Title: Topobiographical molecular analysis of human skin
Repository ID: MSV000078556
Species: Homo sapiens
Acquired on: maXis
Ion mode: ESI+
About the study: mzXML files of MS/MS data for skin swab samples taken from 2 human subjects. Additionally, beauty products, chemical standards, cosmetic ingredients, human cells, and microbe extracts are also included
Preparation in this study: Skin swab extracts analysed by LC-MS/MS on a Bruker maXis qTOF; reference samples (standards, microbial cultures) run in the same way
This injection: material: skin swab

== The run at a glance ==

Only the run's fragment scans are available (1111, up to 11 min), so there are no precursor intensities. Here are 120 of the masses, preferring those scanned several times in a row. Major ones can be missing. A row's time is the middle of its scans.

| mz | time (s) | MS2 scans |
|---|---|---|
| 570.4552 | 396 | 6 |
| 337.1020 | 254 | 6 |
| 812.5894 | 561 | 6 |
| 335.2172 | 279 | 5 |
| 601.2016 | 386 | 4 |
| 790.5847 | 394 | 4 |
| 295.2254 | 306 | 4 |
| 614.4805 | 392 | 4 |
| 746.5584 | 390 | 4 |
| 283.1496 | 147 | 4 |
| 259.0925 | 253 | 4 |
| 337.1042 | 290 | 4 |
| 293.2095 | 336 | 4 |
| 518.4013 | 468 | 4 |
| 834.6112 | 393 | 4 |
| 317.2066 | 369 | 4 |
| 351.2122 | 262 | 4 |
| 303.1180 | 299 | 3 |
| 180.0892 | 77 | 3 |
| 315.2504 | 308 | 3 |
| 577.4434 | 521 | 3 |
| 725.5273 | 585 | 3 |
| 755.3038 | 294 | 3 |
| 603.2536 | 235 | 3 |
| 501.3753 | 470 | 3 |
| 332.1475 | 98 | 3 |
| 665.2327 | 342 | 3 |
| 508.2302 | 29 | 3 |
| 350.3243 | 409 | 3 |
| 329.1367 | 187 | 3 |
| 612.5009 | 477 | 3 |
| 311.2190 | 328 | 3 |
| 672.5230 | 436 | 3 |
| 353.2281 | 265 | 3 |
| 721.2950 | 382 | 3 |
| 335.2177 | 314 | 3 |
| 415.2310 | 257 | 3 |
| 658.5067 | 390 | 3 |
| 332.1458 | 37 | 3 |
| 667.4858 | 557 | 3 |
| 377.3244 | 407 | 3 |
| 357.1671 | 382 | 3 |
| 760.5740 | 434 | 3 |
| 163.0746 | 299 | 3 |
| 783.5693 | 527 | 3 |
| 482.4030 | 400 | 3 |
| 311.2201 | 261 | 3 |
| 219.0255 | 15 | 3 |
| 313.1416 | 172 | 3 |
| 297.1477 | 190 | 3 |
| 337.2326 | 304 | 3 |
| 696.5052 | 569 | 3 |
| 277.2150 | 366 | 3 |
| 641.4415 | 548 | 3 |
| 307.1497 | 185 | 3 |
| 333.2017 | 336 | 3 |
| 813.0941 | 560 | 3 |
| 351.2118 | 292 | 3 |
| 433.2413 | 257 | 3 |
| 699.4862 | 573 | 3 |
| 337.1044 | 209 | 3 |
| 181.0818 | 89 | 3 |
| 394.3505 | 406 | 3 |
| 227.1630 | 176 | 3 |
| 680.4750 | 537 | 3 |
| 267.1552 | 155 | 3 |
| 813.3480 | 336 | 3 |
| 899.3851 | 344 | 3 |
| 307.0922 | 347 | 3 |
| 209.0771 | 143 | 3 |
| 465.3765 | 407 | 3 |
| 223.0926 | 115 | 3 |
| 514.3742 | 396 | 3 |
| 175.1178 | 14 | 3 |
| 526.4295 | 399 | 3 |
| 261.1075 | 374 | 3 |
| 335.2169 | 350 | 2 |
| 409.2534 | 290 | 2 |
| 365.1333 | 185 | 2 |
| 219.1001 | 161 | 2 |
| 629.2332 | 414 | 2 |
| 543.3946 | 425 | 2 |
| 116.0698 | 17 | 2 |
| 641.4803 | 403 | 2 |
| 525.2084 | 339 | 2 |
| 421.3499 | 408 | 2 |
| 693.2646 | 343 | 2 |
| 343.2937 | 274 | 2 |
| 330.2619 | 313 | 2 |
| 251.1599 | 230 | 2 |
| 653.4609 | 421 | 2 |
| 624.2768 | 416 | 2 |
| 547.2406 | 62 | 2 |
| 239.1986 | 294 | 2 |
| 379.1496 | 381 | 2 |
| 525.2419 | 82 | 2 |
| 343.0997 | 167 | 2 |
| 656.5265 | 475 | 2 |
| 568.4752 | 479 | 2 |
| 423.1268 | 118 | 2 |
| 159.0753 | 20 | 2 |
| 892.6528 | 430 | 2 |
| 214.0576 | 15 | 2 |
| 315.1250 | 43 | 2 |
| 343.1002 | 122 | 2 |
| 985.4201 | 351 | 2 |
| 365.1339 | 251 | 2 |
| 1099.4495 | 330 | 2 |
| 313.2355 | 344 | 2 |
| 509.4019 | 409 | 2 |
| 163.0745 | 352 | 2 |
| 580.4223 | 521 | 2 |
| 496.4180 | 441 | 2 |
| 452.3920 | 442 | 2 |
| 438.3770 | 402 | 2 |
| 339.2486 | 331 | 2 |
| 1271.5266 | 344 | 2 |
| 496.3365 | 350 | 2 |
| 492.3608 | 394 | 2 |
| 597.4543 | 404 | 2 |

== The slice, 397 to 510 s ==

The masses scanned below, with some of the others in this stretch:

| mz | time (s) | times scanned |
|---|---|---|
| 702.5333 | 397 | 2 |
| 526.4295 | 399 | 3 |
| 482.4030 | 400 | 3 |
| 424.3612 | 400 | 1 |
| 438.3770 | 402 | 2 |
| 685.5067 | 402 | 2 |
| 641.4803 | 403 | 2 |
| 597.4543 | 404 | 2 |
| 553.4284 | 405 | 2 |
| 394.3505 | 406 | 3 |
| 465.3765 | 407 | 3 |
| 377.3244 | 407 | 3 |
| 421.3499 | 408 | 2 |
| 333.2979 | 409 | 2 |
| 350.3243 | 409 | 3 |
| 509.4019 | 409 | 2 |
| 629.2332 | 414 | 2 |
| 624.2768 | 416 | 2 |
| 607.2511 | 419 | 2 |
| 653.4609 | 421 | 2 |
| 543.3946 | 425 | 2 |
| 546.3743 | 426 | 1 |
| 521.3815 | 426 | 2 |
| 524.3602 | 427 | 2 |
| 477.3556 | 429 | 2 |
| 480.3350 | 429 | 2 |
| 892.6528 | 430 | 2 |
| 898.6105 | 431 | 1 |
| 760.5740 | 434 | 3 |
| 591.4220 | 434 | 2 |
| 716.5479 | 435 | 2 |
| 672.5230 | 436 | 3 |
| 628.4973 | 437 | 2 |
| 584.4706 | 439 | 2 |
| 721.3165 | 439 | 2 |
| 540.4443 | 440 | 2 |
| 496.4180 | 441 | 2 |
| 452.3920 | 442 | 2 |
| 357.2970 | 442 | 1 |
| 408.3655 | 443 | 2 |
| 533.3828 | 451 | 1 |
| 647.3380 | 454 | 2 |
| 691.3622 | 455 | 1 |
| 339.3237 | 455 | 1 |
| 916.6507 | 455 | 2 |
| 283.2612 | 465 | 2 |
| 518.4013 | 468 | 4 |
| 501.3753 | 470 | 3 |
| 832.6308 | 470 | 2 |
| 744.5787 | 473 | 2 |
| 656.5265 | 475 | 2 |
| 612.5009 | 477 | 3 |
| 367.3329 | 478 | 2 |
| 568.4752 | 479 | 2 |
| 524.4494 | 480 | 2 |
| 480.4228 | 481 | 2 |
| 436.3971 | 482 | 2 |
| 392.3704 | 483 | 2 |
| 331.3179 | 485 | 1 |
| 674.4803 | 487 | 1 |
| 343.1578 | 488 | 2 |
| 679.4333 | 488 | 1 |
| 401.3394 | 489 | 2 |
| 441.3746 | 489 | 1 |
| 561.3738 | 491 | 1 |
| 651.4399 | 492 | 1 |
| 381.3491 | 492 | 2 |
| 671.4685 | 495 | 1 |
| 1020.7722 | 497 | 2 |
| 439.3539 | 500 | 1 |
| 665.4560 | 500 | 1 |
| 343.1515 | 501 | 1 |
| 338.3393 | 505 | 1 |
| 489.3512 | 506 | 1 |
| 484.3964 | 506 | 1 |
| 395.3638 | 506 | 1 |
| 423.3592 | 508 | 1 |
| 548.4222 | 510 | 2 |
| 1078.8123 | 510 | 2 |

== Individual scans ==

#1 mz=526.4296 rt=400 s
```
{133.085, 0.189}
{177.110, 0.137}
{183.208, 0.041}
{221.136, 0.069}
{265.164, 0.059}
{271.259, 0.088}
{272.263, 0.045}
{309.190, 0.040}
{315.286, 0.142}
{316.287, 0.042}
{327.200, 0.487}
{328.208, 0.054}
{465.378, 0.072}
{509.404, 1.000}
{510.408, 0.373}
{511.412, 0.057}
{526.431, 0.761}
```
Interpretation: C27H60NO8+; most likely C27H56O8 as [M+NH4]+. No structure assigned. Estimated probability 0.95.
Possible structures for C27H56O8 [M+NH4]+ (probability): CC(C)CCCCCCCCCCOCCOCCOCCOCCOCCOCCOCCO (0.16); CCCCCCCCCCCCCOCCOCCOCCOCCOCCOCCOCCO (0.13); not listed (0.71)
Fragment ions: 526.431: precursor; 509.404: C27H57O8+ (loss of NH3); 465.378: C25H53O7+ (loss of C2H7NO); 327.200: C14H31O8+; 271.259: C17H35O2+; 265.164: C12H25O6+; 183.208: C13H27+

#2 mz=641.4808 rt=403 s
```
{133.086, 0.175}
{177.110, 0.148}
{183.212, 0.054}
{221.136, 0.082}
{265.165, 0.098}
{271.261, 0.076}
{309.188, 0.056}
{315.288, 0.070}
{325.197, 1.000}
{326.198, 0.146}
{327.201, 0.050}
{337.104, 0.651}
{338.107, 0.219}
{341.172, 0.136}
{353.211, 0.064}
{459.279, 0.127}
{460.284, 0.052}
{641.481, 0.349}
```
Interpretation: C33H69O11+; most likely C33H68O11 as [M+H]+. No structure assigned. Estimated probability 0.92.
Possible structures for C33H68O11 [M+H]+ (probability): C13-Alcohol-10-ethoxylate, CCCCCCCCCCCCCOCCOCCOCCOCCOCCOCCOCCOCCOCCOCCO (0.24); CC(C)CCCCCCCCCCOCCOCCOCCOCCOCCOCCOCCOCCOCCOCCO (0.04); not listed (0.72)
Fragment ions: 641.481: precursor; 459.279: C20H43O11+; 353.211: C16H33O8+; 325.197: C18H29O5+; 315.288: C19H39O3+; 309.188: C14H29O7+; 271.261: C17H35O2+; 265.165: C12H25O6+; 221.136: C10H21O5+; 183.212: C13H27+; 177.110: C8H17O4+; 133.086: C6H13O3+

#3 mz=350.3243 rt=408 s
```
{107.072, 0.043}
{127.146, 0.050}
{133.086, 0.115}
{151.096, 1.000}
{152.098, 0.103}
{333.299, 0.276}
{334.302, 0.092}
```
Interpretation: C19H44NO4+; most likely C19H40O4 as [M+NH4]+. No structure assigned. Estimated probability 0.92.
Fragment ions: 333.299: C19H41O4+ (loss of NH3); 151.096: C6H15O4+; 127.146: C9H19+

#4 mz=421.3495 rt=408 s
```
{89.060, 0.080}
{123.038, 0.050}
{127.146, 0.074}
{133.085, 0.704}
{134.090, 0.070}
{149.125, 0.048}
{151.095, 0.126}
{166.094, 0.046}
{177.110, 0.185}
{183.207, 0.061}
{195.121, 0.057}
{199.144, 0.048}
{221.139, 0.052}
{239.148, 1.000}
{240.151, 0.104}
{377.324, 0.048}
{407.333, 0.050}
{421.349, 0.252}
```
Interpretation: C23H49O6+; most likely C23H48O6 as [M+H]+. No structure assigned. Estimated probability 0.92.
Possible structures for C23H48O6 [M+H]+ (probability): 2-[2-[2-[2-(2-tridecoxyethoxy)ethoxy]ethoxy]ethoxy]ethanol, CCCCCCCCCCCCCOCCOCCOCCOCCOCCO (0.46); CC(C)CC(C)CC(C)CC(C)COCCOCCOCCOCCOCCO (0.04); CC(C)CC(C)CCCC(C)CCOCCOCCOCCOCCOCCO (0.03); not listed (0.47)
Fragment ions: 421.349: precursor; 407.333: C22H47O6+ (loss of CH2); 377.324: C21H45O5+ (loss of C2H4O); 239.148: C10H23O6+; 195.121: C8H19O5+; 151.095: C6H15O4+; 127.146: C9H19+

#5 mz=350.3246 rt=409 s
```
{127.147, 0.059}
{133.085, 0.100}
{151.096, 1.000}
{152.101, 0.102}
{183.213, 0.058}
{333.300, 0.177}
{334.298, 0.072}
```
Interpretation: C19H44NO4+; most likely C19H40O4 as [M+NH4]+. No structure assigned. Estimated probability 0.96.
Possible structures for C19H40O4 [M+NH4]+ (probability): 2-[2-(2-tridecoxyethoxy)ethoxy]ethanol, CCCCCCCCCCCCCOCCOCCOCCO (0.10); 2-[2-[2-(11-methyldodecoxy)ethoxy]ethoxy]ethanol, CC(C)CCCCCCCCCCOCCOCCOCCO (0.04); not listed (0.86)
Fragment ions: 333.300: C19H41O4+ (loss of NH3); 151.096: C6H15O4+; 127.147: C9H19+

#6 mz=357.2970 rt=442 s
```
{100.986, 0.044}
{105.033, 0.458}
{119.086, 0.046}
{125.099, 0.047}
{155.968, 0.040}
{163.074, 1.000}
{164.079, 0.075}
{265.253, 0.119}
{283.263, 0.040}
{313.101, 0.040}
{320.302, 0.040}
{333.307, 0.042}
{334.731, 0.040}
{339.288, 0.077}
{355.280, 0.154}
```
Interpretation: The ion is C21H41O4+. A better scan would help confirm this.

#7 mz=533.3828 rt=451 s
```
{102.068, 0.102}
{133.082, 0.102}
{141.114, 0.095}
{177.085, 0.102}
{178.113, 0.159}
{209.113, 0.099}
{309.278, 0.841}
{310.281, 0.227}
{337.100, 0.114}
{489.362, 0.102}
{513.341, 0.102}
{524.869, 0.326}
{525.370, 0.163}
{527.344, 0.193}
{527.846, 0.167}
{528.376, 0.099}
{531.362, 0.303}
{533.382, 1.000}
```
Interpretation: Ion formula probably C32H53O6+.

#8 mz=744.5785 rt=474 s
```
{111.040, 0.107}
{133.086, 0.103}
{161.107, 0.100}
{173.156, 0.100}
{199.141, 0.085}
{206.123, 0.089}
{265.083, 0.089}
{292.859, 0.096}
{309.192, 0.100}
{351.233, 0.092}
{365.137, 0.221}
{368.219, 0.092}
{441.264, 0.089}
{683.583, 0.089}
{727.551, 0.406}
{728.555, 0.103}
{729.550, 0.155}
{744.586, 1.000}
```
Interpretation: The ion is C38H82NO12+. A better scan would help confirm this.

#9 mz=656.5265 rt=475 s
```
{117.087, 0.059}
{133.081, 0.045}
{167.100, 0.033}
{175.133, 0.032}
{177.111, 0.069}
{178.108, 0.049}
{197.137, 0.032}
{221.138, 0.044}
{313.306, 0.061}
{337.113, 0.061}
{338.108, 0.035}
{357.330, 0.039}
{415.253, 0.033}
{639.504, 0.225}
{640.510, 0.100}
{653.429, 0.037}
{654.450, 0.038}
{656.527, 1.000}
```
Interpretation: Ion formula probably C34H74NO10+. A better scan would help confirm this.

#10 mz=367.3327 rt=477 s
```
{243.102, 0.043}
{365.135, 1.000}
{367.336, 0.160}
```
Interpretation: Ion formula probably C27H43+. A better scan would help confirm this. Some main peaks are unassigned, so the spectrum may be mixed.

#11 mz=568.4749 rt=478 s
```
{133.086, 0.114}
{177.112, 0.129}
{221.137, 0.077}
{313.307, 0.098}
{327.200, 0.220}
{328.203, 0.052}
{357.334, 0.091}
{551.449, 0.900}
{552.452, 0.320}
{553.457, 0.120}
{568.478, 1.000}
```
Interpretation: [M+NH4]+ of C30H62O8; a weak lead is CCCCCCCCCCCCCCCCOCCOCCOCCOCCOCCOCCOCCO or something close to it. Estimated probability 0.51. Class: Organooxygen compounds.
Fragment ions: 568.478: precursor; 551.449: C30H63O8+ (loss of NH3); 327.200: C14H31O8+

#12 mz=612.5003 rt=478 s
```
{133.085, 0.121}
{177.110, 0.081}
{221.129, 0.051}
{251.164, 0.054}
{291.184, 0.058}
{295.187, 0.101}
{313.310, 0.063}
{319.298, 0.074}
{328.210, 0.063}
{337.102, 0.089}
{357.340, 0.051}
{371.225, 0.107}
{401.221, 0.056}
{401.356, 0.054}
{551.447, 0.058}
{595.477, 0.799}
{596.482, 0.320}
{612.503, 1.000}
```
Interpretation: C32H70NO9+; most likely C32H66O9 as [M+NH4]+. No structure assigned. A better scan would help confirm this. Estimated probability 0.75.
Possible structures for C32H66O9 [M+NH4]+ (probability): CCCCCCCCCCCCCCCCOCCOCCOCCOCCOCCOCCOCCOCCO (0.37); not listed (0.63)
Fragment ions: 612.503: precursor; 595.477: C32H67O9+ (loss of NH3); 551.447: C30H63O8+ (loss of C2H7NO); 371.225: C16H35O9+; 328.210: C17H30NO5+; 319.298: C22H39O+; 313.310: C20H41O2+; 295.187: C17H27O4+; 251.164: C15H23O3+

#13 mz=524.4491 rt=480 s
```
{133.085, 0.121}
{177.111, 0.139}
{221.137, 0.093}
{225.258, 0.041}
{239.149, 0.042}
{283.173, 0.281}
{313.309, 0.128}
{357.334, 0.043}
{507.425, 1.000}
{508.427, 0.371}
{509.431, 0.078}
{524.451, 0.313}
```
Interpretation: Ion formula probably C28H62NO7+. A better scan would help confirm this. Estimated probability 0.68.
Possible structures for C28H58O7 [M+NH4]+ (probability): CCCCCCCCCCCCCCCCOCCOCCOCCOCCOCCOCCO (0.33); not listed (0.67)
Fragment ions: 524.451: precursor; 507.425: C28H59O7+ (loss of NH3); 283.173: C12H27O7+; 239.149: C10H23O6+; 225.258: C16H33+

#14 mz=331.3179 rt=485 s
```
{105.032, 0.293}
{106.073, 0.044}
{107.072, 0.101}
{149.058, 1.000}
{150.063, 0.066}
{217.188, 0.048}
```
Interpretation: Ion formula probably C20H43O3+. A better scan would help confirm this.

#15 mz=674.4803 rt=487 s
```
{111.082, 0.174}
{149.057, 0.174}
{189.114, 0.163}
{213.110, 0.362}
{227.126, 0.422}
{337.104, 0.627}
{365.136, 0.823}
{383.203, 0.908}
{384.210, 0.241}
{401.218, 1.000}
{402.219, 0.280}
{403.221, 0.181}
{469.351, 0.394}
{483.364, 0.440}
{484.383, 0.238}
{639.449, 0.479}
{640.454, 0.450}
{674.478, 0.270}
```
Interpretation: Ion formula probably C36H68NO10+.
Fragment ions: 674.478: precursor; 639.449: C36H63O9+ (loss of H2O + NH3); 483.364: C28H51O6+; 469.351: C27H49O6+; 401.218: C20H33O8+; 227.126: C12H19O4+; 213.110: C11H17O4+; 149.057: C9H9O2+; 111.082: C7H11O+

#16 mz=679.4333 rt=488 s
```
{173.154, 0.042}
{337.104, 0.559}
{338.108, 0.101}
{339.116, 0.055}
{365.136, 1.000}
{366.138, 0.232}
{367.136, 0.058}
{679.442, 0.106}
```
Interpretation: The ion is C36H64NaO10+. This ion alone may not settle the call.

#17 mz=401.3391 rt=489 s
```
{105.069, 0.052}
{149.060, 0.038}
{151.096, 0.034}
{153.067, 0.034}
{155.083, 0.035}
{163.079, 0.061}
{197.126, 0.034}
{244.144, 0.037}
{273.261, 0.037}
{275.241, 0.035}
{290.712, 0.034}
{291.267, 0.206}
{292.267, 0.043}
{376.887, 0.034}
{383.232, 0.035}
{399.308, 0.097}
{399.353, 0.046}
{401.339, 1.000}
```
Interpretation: Ion formula probably C27H45O2+.

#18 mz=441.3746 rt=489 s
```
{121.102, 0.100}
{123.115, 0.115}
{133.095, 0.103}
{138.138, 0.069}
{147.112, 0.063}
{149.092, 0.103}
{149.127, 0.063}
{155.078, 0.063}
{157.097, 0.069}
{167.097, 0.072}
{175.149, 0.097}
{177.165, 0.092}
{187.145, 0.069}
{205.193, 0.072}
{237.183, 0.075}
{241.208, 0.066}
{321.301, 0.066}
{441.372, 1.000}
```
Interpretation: Ion formula probably C30H49O2+.

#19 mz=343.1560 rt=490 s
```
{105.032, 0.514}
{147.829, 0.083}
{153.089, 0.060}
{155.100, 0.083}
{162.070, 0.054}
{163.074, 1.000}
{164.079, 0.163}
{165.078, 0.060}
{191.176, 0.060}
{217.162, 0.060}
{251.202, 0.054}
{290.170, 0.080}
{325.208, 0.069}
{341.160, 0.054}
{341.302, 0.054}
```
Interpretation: [M+H]+ of C20H22O5; a weak lead is Di(propylene glycol) dibenzoate, CC(COCC(C)OC(=O)c1ccccc1)OC(=O)c1ccccc1 or something close to it. A better scan would help confirm this. Estimated probability 0.67.
Possible structures for C20H22O5 [M+H]+ (probability): Di(propylene glycol) dibenzoate, CC(COCC(C)OC(=O)c1ccccc1)OC(=O)c1ccccc1 (0.42); 3-(3-benzoyloxypropoxy)propyl benzoate, O=C(OCCCOCCCOC(=O)c1ccccc1)c1ccccc1 (0.11); 2-(2-benzoyloxypropoxy)propyl benzoate, CC(COC(=O)c1ccccc1)OCC(C)OC(=O)c1ccccc1 (0.08); not listed (0.39)
Fragment ions: 163.074: C10H11O2+; 153.089: C9H13O2+; 105.032: C7H5O+

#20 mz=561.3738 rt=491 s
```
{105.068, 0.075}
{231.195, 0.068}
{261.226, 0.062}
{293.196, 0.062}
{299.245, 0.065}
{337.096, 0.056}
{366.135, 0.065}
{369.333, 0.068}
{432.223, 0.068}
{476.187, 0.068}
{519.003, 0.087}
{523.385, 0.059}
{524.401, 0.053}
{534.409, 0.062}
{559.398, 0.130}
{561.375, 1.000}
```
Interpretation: Ion formula probably C31H54NaO7+. This ion alone may not settle the call.

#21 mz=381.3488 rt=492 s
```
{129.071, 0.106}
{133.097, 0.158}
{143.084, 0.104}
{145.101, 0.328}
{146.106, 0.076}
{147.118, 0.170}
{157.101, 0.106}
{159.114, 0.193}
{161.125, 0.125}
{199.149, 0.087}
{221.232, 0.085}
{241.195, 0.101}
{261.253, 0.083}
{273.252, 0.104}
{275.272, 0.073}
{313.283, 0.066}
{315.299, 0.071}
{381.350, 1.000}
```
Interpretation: Ion formula probably C28H45+. A better scan would help confirm this.

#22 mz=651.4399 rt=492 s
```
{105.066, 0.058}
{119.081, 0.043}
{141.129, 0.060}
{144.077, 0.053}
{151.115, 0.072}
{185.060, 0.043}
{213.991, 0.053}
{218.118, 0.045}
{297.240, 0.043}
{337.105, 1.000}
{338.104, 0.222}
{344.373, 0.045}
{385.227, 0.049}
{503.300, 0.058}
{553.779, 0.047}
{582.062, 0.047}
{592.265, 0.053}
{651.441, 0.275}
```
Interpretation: Ion formula probably C29H67N2O11S+. This ion alone may not settle the call.

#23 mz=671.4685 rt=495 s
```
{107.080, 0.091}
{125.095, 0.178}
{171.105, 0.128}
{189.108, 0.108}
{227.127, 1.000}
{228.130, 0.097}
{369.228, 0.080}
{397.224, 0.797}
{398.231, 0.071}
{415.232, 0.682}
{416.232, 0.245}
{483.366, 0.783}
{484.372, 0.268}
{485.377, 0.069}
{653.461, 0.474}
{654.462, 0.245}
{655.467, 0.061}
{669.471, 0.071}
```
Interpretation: Ion formula probably C37H67O10+.
Fragment ions: 653.461: C37H65O9+ (loss of H2O); 483.366: C28H51O6+; 415.232: C21H35O8+; 397.224: C21H33O7+; 369.228: C20H33O6+; 227.127: C12H19O4+; 125.095: C8H13O+

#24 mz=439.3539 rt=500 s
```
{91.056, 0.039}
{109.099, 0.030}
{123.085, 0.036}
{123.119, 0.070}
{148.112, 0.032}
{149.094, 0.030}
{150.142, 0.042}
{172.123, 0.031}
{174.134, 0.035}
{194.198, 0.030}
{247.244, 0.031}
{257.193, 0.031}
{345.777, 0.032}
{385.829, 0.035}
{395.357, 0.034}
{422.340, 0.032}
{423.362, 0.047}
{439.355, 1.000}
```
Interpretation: Ion formula probably C30H47O2+. A better scan would help confirm this.

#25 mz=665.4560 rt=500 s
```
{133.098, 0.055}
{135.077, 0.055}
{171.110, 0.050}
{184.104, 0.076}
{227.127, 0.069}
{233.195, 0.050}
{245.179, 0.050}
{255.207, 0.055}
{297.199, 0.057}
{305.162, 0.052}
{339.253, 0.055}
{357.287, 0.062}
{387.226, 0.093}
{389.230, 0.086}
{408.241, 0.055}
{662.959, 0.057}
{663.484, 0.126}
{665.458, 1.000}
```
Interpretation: Ion formula probably C36H66NaO9+. This ion alone may not settle the call.

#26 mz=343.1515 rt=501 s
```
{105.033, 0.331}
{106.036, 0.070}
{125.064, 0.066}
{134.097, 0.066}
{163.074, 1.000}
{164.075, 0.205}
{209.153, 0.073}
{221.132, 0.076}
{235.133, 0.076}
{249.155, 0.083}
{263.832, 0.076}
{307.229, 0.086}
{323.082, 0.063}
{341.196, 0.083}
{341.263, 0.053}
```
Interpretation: [M+H]+ of C20H22O5; a weak lead is Di(propylene glycol) dibenzoate, CC(COCC(C)OC(=O)c1ccccc1)OC(=O)c1ccccc1 or something close to it. A better scan would help confirm this. Estimated probability 0.65.
Possible structures for C20H22O5 [M+H]+ (probability): Di(propylene glycol) dibenzoate, CC(COCC(C)OC(=O)c1ccccc1)OC(=O)c1ccccc1 (0.38); 3-(3-benzoyloxypropoxy)propyl benzoate, O=C(OCCCOCCCOC(=O)c1ccccc1)c1ccccc1 (0.09); 2-(2-benzoyloxypropoxy)propyl benzoate, CC(COC(=O)c1ccccc1)OCC(C)OC(=O)c1ccccc1 (0.06); not listed (0.47)
Fragment ions: 235.133: C14H19O3+; 221.132: C17H17+; 163.074: C10H11O2+; 105.033: C7H5O+

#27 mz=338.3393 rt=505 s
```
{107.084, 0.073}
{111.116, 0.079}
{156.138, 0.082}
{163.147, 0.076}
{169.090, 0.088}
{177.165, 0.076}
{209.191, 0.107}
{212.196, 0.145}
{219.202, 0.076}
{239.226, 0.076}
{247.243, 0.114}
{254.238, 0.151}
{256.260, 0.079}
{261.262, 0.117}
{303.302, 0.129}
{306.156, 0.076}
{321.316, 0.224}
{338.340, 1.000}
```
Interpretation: Tentatively the lipid FA 22:1 amide (C22H43NO, [M+H]+).

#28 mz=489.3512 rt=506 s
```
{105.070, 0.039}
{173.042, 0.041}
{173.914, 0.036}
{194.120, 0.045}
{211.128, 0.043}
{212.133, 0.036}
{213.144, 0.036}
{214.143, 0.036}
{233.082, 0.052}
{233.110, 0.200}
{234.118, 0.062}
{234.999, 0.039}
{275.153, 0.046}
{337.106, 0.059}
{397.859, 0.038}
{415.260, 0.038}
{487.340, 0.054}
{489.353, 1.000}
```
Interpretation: Ion formula probably C28H50NaO5+. This ion alone may not settle the call.

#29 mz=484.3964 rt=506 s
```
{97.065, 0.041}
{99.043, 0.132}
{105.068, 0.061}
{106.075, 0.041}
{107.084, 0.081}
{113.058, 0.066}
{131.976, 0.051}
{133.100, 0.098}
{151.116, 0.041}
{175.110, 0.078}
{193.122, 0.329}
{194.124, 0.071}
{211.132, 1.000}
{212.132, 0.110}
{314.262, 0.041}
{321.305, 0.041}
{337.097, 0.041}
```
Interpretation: Ion formula probably C28H54NO5+. Estimated probability 0.69.
Fragment ions: 211.132: C12H19O3+; 193.122: C12H17O2+; 175.110: C12H15O+; 133.100: C10H13+; 113.058: C6H9O2+; 107.084: C8H11+; 105.068: C8H9+; 99.043: C5H7O2+; 97.065: C6H9O+

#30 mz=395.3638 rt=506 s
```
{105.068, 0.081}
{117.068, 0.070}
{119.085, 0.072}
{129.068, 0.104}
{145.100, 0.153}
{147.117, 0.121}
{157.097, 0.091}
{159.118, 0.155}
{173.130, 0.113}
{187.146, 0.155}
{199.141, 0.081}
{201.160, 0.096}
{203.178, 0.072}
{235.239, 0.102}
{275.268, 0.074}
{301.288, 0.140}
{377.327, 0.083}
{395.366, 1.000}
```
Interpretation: Ion formula probably C29H47+. A better scan would help confirm this. Estimated probability 0.73.
Fragment ions: 395.366: precursor; 301.288: C22H37+ (loss of C7H10); 235.239: C17H31+; 203.178: C15H23+; 187.146: C14H19+; 173.130: C13H17+; 159.118: C12H15+; 147.117: C11H15+; 145.100: C11H13+; 129.068: C10H9+; 119.085: C9H11+; 117.068: C9H9+; 105.068: C8H9+

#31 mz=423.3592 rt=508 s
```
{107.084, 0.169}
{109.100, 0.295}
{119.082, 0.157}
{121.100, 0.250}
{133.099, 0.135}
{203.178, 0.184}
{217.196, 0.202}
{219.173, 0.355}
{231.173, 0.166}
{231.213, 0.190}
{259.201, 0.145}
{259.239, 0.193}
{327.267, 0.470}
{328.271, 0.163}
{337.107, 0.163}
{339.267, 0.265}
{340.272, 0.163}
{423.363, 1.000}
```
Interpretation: Ion formula probably C30H47O+. A better scan would help confirm this. Estimated probability 0.76.
Fragment ions: 423.363: precursor; 339.267: C24H35O+ (loss of C6H12); 327.267: C23H35O+ (loss of C7H12); 259.239: C19H31+; 231.173: C16H23O+; 219.173: C15H23O+; 217.196: C16H25+; 203.178: C15H23+; 133.099: C10H13+; 121.100: C9H13+; 109.100: C8H13+; 107.084: C8H11+

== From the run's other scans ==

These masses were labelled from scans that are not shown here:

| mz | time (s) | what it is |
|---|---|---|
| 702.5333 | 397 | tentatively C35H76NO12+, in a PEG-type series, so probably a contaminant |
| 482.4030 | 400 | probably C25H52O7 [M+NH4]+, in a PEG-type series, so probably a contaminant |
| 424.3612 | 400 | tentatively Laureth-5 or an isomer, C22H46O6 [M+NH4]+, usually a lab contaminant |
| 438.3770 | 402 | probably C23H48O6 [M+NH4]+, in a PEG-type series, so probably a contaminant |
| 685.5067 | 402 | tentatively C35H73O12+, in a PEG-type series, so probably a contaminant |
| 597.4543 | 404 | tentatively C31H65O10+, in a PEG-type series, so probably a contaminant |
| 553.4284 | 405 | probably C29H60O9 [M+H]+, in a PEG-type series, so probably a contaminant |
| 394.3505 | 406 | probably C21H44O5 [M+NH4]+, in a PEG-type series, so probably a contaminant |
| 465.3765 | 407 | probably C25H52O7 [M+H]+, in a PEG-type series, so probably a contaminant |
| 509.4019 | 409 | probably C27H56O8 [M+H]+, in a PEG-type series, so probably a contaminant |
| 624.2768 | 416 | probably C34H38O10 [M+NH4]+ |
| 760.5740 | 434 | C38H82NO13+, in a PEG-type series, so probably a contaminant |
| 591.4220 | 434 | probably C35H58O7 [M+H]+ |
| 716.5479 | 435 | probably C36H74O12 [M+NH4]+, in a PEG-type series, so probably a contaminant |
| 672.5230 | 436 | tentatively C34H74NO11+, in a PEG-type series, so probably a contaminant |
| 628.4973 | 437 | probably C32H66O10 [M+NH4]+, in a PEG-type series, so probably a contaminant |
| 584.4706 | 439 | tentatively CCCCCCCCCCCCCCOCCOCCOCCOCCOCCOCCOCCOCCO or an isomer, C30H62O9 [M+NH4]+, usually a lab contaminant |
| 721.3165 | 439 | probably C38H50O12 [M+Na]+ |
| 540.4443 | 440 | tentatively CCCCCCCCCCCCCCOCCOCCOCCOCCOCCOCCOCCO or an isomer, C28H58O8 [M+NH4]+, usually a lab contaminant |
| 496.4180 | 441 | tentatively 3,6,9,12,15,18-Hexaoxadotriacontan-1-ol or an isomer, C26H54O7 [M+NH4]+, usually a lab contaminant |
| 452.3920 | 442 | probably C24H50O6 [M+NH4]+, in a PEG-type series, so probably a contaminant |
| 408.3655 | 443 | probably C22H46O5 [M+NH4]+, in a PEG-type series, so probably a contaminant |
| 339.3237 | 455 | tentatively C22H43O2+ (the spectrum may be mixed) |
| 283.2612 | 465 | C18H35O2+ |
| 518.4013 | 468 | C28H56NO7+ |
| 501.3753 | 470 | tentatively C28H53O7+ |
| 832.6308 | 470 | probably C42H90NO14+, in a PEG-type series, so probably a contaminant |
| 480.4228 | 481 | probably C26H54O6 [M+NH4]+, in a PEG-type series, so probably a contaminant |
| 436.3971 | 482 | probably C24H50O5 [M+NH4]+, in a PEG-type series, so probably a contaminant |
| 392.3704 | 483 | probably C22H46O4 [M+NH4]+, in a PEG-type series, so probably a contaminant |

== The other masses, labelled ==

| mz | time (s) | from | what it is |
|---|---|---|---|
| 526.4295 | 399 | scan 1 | probably C27H56O8 [M+NH4]+, in a PEG-type series, so probably a contaminant |
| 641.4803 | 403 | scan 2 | probably C33H68O11 [M+H]+, in a PEG-type series, so probably a contaminant |
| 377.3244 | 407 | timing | probably [M+H]+ of the molecule that gives 394.3505 (C21H44O5), in a PEG-type series, so probably a contaminant |
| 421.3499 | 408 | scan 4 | probably C23H48O6 [M+H]+, in a PEG-type series, so probably a contaminant |
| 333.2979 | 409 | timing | probably [M+H]+ of the molecule that gives 350.3243 (C19H40O4), in a PEG-type series, so probably a contaminant |
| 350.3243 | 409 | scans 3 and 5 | probably C19H40O4 [M+NH4]+, in a PEG-type series, so probably a contaminant |
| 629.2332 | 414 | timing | probably [M+Na]+ of the molecule that gives 624.2768 (C34H38O10) |
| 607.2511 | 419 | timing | probably [M+H]+ of the molecule that gives 624.2768 (C34H38O10) |
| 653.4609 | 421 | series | probably a PEG-type polymer or detergent, one of a series 44.026 Da apart in neutral mass |
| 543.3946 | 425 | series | probably a PEG-type polymer or detergent, one of a series 44.026 Da apart in neutral mass |
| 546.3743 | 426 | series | probably a PEG-type polymer or detergent, one of a series 44.026 Da apart in neutral mass |
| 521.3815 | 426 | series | probably a PEG-type polymer or detergent, one of a series 44.026 Da apart in neutral mass |
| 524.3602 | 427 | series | probably a PEG-type polymer or detergent, one of a series 44.026 Da apart in neutral mass |
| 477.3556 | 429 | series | probably a PEG-type polymer or detergent, one of a series 44.026 Da apart in neutral mass |
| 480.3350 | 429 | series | probably a PEG-type polymer or detergent, one of a series 44.026 Da apart in neutral mass |
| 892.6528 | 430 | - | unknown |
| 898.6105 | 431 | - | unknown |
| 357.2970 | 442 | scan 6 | probably C21H41O4+ |
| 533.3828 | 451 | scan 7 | tentatively C32H53O6+ |
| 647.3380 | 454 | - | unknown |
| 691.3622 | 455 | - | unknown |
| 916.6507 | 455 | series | probably a PEG-type polymer or detergent, one of a series 44.026 Da apart in neutral mass |
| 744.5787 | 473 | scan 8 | probably C38H82NO12+, in a PEG-type series, so probably a contaminant |
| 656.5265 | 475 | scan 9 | tentatively C34H74NO10+, in a PEG-type series, so probably a contaminant |
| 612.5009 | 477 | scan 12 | probably C32H66O9 [M+NH4]+, in a PEG-type series, so probably a contaminant |
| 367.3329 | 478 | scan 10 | tentatively C27H43+ (the spectrum may be mixed) |
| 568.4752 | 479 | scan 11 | tentatively CCCCCCCCCCCCCCCCOCCOCCOCCOCCOCCOCCOCCO or an isomer, C30H62O8 [M+NH4]+, usually a lab contaminant |
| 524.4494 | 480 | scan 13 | tentatively C28H62NO7+, in a PEG-type series, so probably a contaminant |
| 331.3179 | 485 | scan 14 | tentatively C20H43O3+ |
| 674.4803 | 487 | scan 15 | tentatively C36H68NO10+ |
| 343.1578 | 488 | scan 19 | tentatively Di(propylene glycol) dibenzoate or an isomer, C20H22O5 [M+H]+, usually a lab contaminant |
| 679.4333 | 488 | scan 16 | probably C36H64NaO10+ |
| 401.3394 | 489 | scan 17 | tentatively C27H45O2+ |
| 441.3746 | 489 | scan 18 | tentatively C30H49O2+ |
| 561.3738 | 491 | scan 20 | tentatively C31H54NaO7+ |
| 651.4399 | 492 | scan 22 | tentatively C29H67N2O11S+ |
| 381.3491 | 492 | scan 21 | tentatively C28H45+ |
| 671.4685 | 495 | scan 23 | tentatively C37H67O10+ |
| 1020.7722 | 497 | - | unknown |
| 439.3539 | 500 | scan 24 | tentatively C30H47O2+ |
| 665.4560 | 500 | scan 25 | tentatively C36H66NaO9+ |
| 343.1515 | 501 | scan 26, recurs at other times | tentatively Di(propylene glycol) dibenzoate or an isomer, C20H22O5 [M+H]+, usually a lab contaminant (perhaps background, or a peak's tail) |
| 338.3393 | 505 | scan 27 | tentatively FA 22:1 amide, C22H43NO [M+H]+, usually a lab contaminant |
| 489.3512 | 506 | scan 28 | tentatively C28H50NaO5+ |
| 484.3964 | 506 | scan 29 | tentatively C28H54NO5+ |
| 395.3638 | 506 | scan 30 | tentatively C29H47+ |
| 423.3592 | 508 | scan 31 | tentatively C30H47O+ |
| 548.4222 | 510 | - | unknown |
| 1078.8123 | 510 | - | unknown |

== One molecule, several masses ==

- At 406 s, 2 masses probably come from one molecule, C21H44O5, in a PEG-type series, so probably a contaminant: 394.3505 [M+NH4]+ and 377.3244 [M+H]+.
- At 409 s, 2 masses probably come from one molecule, C19H40O4, in a PEG-type series, so probably a contaminant: 350.3243 [M+NH4]+ and 333.2979 [M+H]+.
- At 416 s, 3 masses probably come from one molecule, C34H38O10: 624.2768 [M+NH4]+, 607.2511 [M+H]+ and 629.2332 [M+Na]+.